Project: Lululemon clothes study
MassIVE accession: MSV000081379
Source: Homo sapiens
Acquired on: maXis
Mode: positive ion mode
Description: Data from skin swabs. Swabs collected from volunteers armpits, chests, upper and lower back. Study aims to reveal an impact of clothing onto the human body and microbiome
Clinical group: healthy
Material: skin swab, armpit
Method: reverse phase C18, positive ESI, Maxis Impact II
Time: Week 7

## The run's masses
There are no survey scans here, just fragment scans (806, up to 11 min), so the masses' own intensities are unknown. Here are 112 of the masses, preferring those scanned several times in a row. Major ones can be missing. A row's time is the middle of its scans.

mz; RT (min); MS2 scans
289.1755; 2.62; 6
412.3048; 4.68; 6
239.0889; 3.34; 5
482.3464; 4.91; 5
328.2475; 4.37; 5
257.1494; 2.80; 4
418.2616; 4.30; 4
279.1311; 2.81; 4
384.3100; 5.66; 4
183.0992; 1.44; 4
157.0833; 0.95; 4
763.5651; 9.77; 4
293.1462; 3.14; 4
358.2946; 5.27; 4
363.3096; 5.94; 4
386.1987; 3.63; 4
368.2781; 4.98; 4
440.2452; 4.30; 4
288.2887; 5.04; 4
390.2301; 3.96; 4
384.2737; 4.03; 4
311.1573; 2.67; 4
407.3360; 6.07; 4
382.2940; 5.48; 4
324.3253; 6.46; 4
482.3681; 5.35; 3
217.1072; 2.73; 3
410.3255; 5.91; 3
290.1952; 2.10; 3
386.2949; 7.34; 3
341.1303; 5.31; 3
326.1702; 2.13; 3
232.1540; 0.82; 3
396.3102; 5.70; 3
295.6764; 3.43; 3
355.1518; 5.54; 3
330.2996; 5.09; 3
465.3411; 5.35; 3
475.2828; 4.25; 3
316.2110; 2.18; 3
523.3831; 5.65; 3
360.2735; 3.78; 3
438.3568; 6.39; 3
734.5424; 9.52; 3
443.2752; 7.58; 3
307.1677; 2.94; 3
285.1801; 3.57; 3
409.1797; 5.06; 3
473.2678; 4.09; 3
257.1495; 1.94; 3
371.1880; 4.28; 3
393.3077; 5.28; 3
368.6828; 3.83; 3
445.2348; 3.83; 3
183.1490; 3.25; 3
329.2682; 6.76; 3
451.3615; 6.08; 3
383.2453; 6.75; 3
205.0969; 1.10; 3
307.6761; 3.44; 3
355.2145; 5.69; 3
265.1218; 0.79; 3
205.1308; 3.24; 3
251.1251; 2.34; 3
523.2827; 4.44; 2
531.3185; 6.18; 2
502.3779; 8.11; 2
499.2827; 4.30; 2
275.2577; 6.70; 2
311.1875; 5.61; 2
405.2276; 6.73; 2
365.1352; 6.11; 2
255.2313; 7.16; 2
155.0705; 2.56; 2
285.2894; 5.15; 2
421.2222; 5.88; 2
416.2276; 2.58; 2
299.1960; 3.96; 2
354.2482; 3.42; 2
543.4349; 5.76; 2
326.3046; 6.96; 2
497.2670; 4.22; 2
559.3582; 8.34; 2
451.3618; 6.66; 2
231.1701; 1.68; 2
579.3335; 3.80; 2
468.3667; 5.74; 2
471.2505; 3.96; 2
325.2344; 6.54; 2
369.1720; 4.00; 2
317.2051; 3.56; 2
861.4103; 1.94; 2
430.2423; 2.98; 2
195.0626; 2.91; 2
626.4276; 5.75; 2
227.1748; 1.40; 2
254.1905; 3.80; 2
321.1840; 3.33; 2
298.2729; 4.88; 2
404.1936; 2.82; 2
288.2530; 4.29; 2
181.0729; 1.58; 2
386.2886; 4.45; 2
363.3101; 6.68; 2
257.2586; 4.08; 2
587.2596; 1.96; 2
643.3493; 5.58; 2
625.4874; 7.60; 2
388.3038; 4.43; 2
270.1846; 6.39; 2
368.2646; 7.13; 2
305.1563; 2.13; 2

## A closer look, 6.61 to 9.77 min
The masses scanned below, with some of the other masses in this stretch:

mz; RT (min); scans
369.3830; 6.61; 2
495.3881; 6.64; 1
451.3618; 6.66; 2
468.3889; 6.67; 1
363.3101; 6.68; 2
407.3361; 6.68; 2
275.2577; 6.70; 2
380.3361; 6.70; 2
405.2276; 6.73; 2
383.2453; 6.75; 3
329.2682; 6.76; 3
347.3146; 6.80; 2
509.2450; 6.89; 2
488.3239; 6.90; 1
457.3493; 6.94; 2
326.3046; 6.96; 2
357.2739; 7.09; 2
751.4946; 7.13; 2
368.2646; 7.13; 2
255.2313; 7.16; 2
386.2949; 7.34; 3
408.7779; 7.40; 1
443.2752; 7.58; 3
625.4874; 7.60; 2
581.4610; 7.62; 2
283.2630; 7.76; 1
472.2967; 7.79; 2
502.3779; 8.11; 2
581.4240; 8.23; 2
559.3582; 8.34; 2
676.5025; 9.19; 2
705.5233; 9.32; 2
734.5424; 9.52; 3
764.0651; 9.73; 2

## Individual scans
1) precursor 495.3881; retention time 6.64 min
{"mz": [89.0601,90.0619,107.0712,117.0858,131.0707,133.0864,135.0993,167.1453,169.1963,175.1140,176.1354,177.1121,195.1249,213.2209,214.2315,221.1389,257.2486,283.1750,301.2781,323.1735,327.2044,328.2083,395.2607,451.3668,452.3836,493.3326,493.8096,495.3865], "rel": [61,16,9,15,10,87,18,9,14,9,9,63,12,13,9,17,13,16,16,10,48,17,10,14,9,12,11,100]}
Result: Likely formula C26H54O8 ([M+H]+, ion C26H55O8+). Estimated probability 0.92. Likely class: Organooxygen compounds.
Peak formulas, by exact mass: 89.0601 C4H9O2+ | 107.0712 C4H11O3+ | 131.0707 C6H11O3+ | 133.0864 C6H13O3+ | 169.1963 C12H25+ | 177.1121 C8H17O4+ | 195.1249 C8H19O5+ | 213.2209 C14H29O+ | 221.1389 C10H21O5+ | 257.2486 C16H33O2+ | 283.1750 C12H27O7+ | 327.2044 C14H31O8+ | 395.2607 C19H39O8+ | 451.3668 C24H51O7+ (C2H4O lost) | 495.3865 C26H55O8+ precursor
Candidates for C26H54O8 [M+H]+, with the chance of each: Dodecylheptaglycol, CCCCCCCCCCCCOCCOCCOCCOCCOCCOCCOCCO: 0.48 | other: 0.52

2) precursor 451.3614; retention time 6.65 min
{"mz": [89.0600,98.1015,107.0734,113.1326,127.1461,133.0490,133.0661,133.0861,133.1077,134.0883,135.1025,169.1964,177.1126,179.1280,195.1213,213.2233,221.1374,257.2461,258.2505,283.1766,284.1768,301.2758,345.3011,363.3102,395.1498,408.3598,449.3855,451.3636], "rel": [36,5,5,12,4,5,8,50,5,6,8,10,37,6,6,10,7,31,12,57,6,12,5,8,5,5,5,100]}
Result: Likely formula C24H50O7 ([M+H]+, ion C24H51O7+). Estimated probability 0.95. Likely class: Organooxygen compounds.
Peak formulas, by exact mass: 113.1326 C8H17+ | 133.0490 C5H9O4+ | 133.0661 C9H9O+ | 135.1025 C6H15O3+ | 169.1964 C12H25+ | 179.1280 C8H19O4+ | 195.1213 C8H19O5+ | 213.2233 C14H29O+ | 257.2461 C16H33O2+ | 283.1766 C12H27O7+ | 301.2758 C18H37O3+ | 345.3011 C20H41O4+ | 363.3102 C20H43O5+ (C4H8O2 lost) | 451.3636 C24H51O7+ precursor
Candidates for C24H50O7 [M+H]+, with the chance of each: Hexaethylene glycol monododecyl ether, CCCCCCCCCCCCOCCOCCOCCOCCOCCOCCO: 0.46 | other: 0.54

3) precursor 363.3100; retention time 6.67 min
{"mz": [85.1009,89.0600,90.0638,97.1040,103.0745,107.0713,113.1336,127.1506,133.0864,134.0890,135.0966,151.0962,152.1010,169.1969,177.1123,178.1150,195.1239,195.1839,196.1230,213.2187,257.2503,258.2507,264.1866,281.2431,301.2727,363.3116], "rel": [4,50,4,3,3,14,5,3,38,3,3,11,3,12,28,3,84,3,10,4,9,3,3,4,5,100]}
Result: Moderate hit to 3,6,9,12-Tetraoxatetracosan-1-ol, CCCCCCCCCCCCOCCOCCOCCOCCO; C20H42O5 as [M+H]+. The formula is firmer than the structure. Chain isomers are possible.
Peak formulas, by exact mass: 151.0962 C6H15O4+ | 169.1969 C12H25+ | 195.1239 C8H19O5+ | 257.2503 C16H33O2+ | 301.2727 C18H37O3+ (C2H6O2 lost) | 363.3116 C20H43O5+ precursor

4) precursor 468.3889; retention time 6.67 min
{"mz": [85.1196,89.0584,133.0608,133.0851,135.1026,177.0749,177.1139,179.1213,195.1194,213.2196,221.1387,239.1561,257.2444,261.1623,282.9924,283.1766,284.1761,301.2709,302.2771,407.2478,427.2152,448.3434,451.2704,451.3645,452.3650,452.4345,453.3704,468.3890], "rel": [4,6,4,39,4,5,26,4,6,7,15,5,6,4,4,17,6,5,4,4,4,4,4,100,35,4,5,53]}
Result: Comes out with scan 2, and together they fit one molecule, C24H50O7, as [M+H]+ there and [M+NH4]+ here. Tentatively Hexaethylene glycol monododecyl ether, CCCCCCCCCCCCOCCOCCOCCOCCOCCOCCO or a related isomer (C24H50O7, [M+NH4]+). Estimated probability 0.67.
Peak formulas, by exact mass: 135.1026 C6H15O3+ | 177.0749 C7H13O5+ | 213.2196 C14H29O+ | 283.1766 C12H27O7+ | 451.3645 C24H51O7+ (NH3 lost) | 468.3890 C24H54NO7+ precursor

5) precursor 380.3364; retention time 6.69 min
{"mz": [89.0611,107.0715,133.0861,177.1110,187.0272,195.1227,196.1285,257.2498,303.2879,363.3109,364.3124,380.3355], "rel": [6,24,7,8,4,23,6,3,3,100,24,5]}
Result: Appears at about the same time as scan 3, and together they fit one molecule, C20H42O5, as [M+H]+ there and [M+NH4]+ here. Likely 3,6,9,12-Tetraoxatetracosan-1-ol, CCCCCCCCCCCCOCCOCCOCCOCCO or a close isomer (C20H42O5, [M+NH4]+). Estimated probability 0.82.
Peak formulas, by exact mass: 107.0715 C4H11O3+ | 195.1227 C8H19O5+ | 363.3109 C20H43O5+ (NH3 lost) | 380.3355 C20H46NO5+ precursor

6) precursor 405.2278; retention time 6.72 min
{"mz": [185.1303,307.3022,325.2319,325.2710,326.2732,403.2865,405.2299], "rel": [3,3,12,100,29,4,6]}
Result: Tentative composition C18H38NaO6S+. Estimated probability 0.58.
Peak formulas, by exact mass: 325.2319 C17H34NaO4+ (CH4O2S lost) | 325.2710 C18H38NaO3+ (SO3 lost) | 405.2299 C18H38NaO6S+ precursor
Candidates for C18H38O6S [M+Na]+, with the chance of each: 2-(2-tetradecoxyethoxy)ethyl hydrogen sulfate, CCCCCCCCCCCCCCOCCOCCOS(=O)(=O)O: 0.19 | other: 0.81

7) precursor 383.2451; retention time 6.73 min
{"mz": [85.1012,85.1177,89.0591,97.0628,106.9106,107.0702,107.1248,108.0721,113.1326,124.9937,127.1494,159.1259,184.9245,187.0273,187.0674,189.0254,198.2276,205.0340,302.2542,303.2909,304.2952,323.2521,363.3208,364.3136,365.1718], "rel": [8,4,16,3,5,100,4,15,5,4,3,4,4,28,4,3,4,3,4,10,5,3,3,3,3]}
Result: Likely 2-(2-tetradecoxyethoxy)ethyl hydrogen sulfate, CCCCCCCCCCCCCCOCCOCCOS(=O)(=O)O or a close isomer (C18H38O6S, [M+H]+). Estimated probability 0.72. Likely class: Organic sulfuric acids and derivatives.
Peak formulas, by exact mass: 85.1012 C6H13+ | 89.0591 C4H9O2+ | 107.0702 C4H11O3+ | 113.1326 C8H17+ | 187.0273 C4H11O6S+ | 303.2909 C18H39O3+ (SO3 lost)

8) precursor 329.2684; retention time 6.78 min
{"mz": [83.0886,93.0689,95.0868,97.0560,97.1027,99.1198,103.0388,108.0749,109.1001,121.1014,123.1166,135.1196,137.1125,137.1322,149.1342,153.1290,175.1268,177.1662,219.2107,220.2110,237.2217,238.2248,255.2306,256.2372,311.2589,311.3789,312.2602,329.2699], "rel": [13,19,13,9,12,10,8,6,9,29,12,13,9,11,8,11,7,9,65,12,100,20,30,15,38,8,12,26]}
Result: Composition C19H37O4+; not identified further. Estimated probability 0.99.
Peak formulas, by exact mass: 93.0689 C7H9+ | 95.0868 C7H11+ | 97.1027 C7H13+ | 103.0388 C4H7O3+ | 109.1001 C8H13+ | 121.1014 C9H13+ | 123.1166 C9H15+ | 137.1322 C10H17+ | 149.1342 C11H17+ | 153.1290 C10H17O+ | 219.2107 C16H27+ | 237.2217 C16H29O+ (C3H8O3 lost) | 255.2306 C16H31O2+ (C3H6O2 lost) | 311.2589 C19H35O3+ (H2O lost) | 329.2699 C19H37O4+ precursor

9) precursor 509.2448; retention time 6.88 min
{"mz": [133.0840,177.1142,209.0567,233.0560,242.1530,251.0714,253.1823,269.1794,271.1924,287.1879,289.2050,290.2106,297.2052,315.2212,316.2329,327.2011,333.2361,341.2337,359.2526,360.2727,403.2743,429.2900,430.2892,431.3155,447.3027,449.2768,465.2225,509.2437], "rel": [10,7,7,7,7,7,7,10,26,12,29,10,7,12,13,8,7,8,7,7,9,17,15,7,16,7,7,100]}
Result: Precursor loses SO3 to 429.2900.

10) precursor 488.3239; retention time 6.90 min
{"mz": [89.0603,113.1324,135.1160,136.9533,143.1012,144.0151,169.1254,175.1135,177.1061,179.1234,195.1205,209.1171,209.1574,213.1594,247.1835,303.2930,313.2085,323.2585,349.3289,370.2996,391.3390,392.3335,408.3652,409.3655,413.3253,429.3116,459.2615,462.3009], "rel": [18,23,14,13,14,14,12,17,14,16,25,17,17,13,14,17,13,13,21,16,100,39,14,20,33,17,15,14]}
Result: Composition C22H50NO8S+; not identified further. This ion alone may not settle the call. Estimated probability 0.93.
Peak formulas, by exact mass: 89.0603 C4H9O2+ | 113.1324 C8H17+ | 135.1160 C10H15+ | 136.9533 C2HO5S+ | 209.1171 C12H17O3+ | 323.2585 C20H35O3+ | 370.2996 C21H40NO4+ | 391.3390 C22H47O5+ (H3NO3S lost) | 392.3335 C21H46NO5+ (CH4O3S lost)

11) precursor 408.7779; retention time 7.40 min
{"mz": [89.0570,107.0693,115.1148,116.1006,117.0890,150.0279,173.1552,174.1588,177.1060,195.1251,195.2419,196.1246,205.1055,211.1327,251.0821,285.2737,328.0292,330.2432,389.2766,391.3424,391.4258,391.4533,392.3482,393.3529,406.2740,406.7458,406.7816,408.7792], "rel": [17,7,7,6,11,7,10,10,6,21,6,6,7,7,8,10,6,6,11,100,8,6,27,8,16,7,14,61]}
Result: Small ions: 174.1588 C8H20N3O+, 107.0693 C4H11O3+.

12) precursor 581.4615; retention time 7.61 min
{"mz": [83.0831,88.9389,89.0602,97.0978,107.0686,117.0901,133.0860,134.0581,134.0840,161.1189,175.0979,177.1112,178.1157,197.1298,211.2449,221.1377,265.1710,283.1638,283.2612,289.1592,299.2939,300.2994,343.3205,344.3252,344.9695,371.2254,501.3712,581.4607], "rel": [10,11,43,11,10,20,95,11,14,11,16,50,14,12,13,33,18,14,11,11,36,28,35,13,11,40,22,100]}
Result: Likely formula C31H64O9 ([M+H]+, ion C31H65O9+). Estimated probability 0.90.
Peak formulas, by exact mass: 107.0686 C4H11O3+ | 117.0901 C6H13O2+ | 161.1189 C8H17O3+ | 175.0979 C8H15O4+ | 283.2612 C18H35O2+ | 299.2939 C19H39O2+ | 343.3205 C21H43O3+ | 371.2254 C16H35O9+ | 581.4607 C31H65O9+ precursor
Candidates for C31H64O9 [M+H]+, with the chance of each: CCCCCCCCCCCCCCCOCCOCCOCCOCCOCCOCCOCCOCCO: 0.28 | other: 0.72

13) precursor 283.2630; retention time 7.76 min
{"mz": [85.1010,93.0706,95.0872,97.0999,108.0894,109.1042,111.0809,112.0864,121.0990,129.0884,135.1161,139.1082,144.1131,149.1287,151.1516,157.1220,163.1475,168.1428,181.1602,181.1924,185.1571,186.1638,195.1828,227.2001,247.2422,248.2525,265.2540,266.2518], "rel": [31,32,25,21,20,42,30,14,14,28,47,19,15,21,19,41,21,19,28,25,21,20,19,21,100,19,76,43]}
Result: Composition C18H35O2+; not identified further. Estimated probability 1.00.
Peak formulas, by exact mass: 85.1010 C6H13+ | 93.0706 C7H9+ | 95.0872 C7H11+ | 97.0999 C7H13+ | 111.0809 C7H11O+ | 135.1161 C10H15+ | 157.1220 C9H17O2+ | 181.1602 C12H21O+ | 227.2001 C14H27O2+ (C4H8 lost) | 247.2422 C18H31+ (2 H2O lost) | 265.2540 C18H33O+ (H2O lost)

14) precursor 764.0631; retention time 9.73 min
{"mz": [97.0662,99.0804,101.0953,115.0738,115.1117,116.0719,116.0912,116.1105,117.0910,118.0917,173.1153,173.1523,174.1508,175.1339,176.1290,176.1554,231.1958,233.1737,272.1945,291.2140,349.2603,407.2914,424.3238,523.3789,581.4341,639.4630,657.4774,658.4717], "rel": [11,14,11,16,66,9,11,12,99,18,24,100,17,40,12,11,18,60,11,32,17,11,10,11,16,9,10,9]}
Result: Small ions: 174.1508 C9H20NO2+, 116.0719 C5H10NO2+.

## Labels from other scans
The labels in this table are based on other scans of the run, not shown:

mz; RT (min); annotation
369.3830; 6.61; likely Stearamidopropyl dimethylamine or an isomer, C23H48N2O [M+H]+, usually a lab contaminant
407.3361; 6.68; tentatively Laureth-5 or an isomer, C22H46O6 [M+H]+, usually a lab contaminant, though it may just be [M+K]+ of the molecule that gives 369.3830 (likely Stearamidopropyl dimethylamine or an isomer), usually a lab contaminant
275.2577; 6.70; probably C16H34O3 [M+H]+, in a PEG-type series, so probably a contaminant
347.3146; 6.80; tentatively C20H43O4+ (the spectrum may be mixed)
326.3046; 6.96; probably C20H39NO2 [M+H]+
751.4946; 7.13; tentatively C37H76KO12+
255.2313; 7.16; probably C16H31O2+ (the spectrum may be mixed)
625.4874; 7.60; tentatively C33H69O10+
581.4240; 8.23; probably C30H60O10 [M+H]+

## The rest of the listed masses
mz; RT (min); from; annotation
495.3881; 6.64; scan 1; probably C26H54O8 [M+H]+, in a PEG-type series, so probably a contaminant
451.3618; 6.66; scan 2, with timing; probably [M+H]+ of the molecule that gives 468.3889 (tentatively Hexaethylene glycol monododecyl ether or an isomer), usually a lab contaminant
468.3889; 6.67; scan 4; tentatively Hexaethylene glycol monododecyl ether or an isomer, C24H50O7 [M+NH4]+, usually a lab contaminant
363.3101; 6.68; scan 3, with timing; probably [M+H]+ of the molecule that gives 380.3361 (likely 3,6,9,12-Tetraoxatetracosan-1-ol or an isomer), usually a lab contaminant
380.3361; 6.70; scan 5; likely 3,6,9,12-Tetraoxatetracosan-1-ol or an isomer, C20H42O5 [M+NH4]+, usually a lab contaminant
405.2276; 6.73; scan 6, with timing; probably [M+Na]+ of the molecule that gives 383.2453 (C18H38O6S), usually a lab contaminant
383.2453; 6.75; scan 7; likely 2-(2-tetradecoxyethoxy)ethyl hydrogen sulfate or an isomer, C18H38O6S [M+H]+, usually a lab contaminant
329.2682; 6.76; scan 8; C19H37O4+
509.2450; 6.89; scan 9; unlabelled
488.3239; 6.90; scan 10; probably C22H50NO8S+
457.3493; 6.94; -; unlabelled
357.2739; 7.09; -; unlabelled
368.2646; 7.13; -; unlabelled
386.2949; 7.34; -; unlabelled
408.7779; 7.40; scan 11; unlabelled
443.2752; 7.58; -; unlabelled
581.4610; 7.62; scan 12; probably C31H64O9 [M+H]+
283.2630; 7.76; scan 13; C18H35O2+
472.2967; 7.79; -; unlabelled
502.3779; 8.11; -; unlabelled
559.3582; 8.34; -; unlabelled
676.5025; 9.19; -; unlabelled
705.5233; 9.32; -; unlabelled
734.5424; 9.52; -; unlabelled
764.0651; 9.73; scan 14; unlabelled

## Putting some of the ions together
- At 6.67 min, 2 masses probably come from one molecule, tentatively Hexaethylene glycol monododecyl ether or an isomer (C24H50O7), usually a lab contaminant: 468.3889 [M+NH4]+ and 451.3618 [M+H]+.
- At 6.70 min, 2 masses probably come from one molecule, likely 3,6,9,12-Tetraoxatetracosan-1-ol or an isomer (C20H42O5), usually a lab contaminant: 380.3361 [M+NH4]+ and 363.3101 [M+H]+.
- At 6.75 min, 2 masses probably come from one molecule, likely 2-(2-tetradecoxyethoxy)ethyl hydrogen sulfate or an isomer (C18H38O6S), usually a lab contaminant: 383.2453 [M+H]+ and 405.2276 [M+Na]+.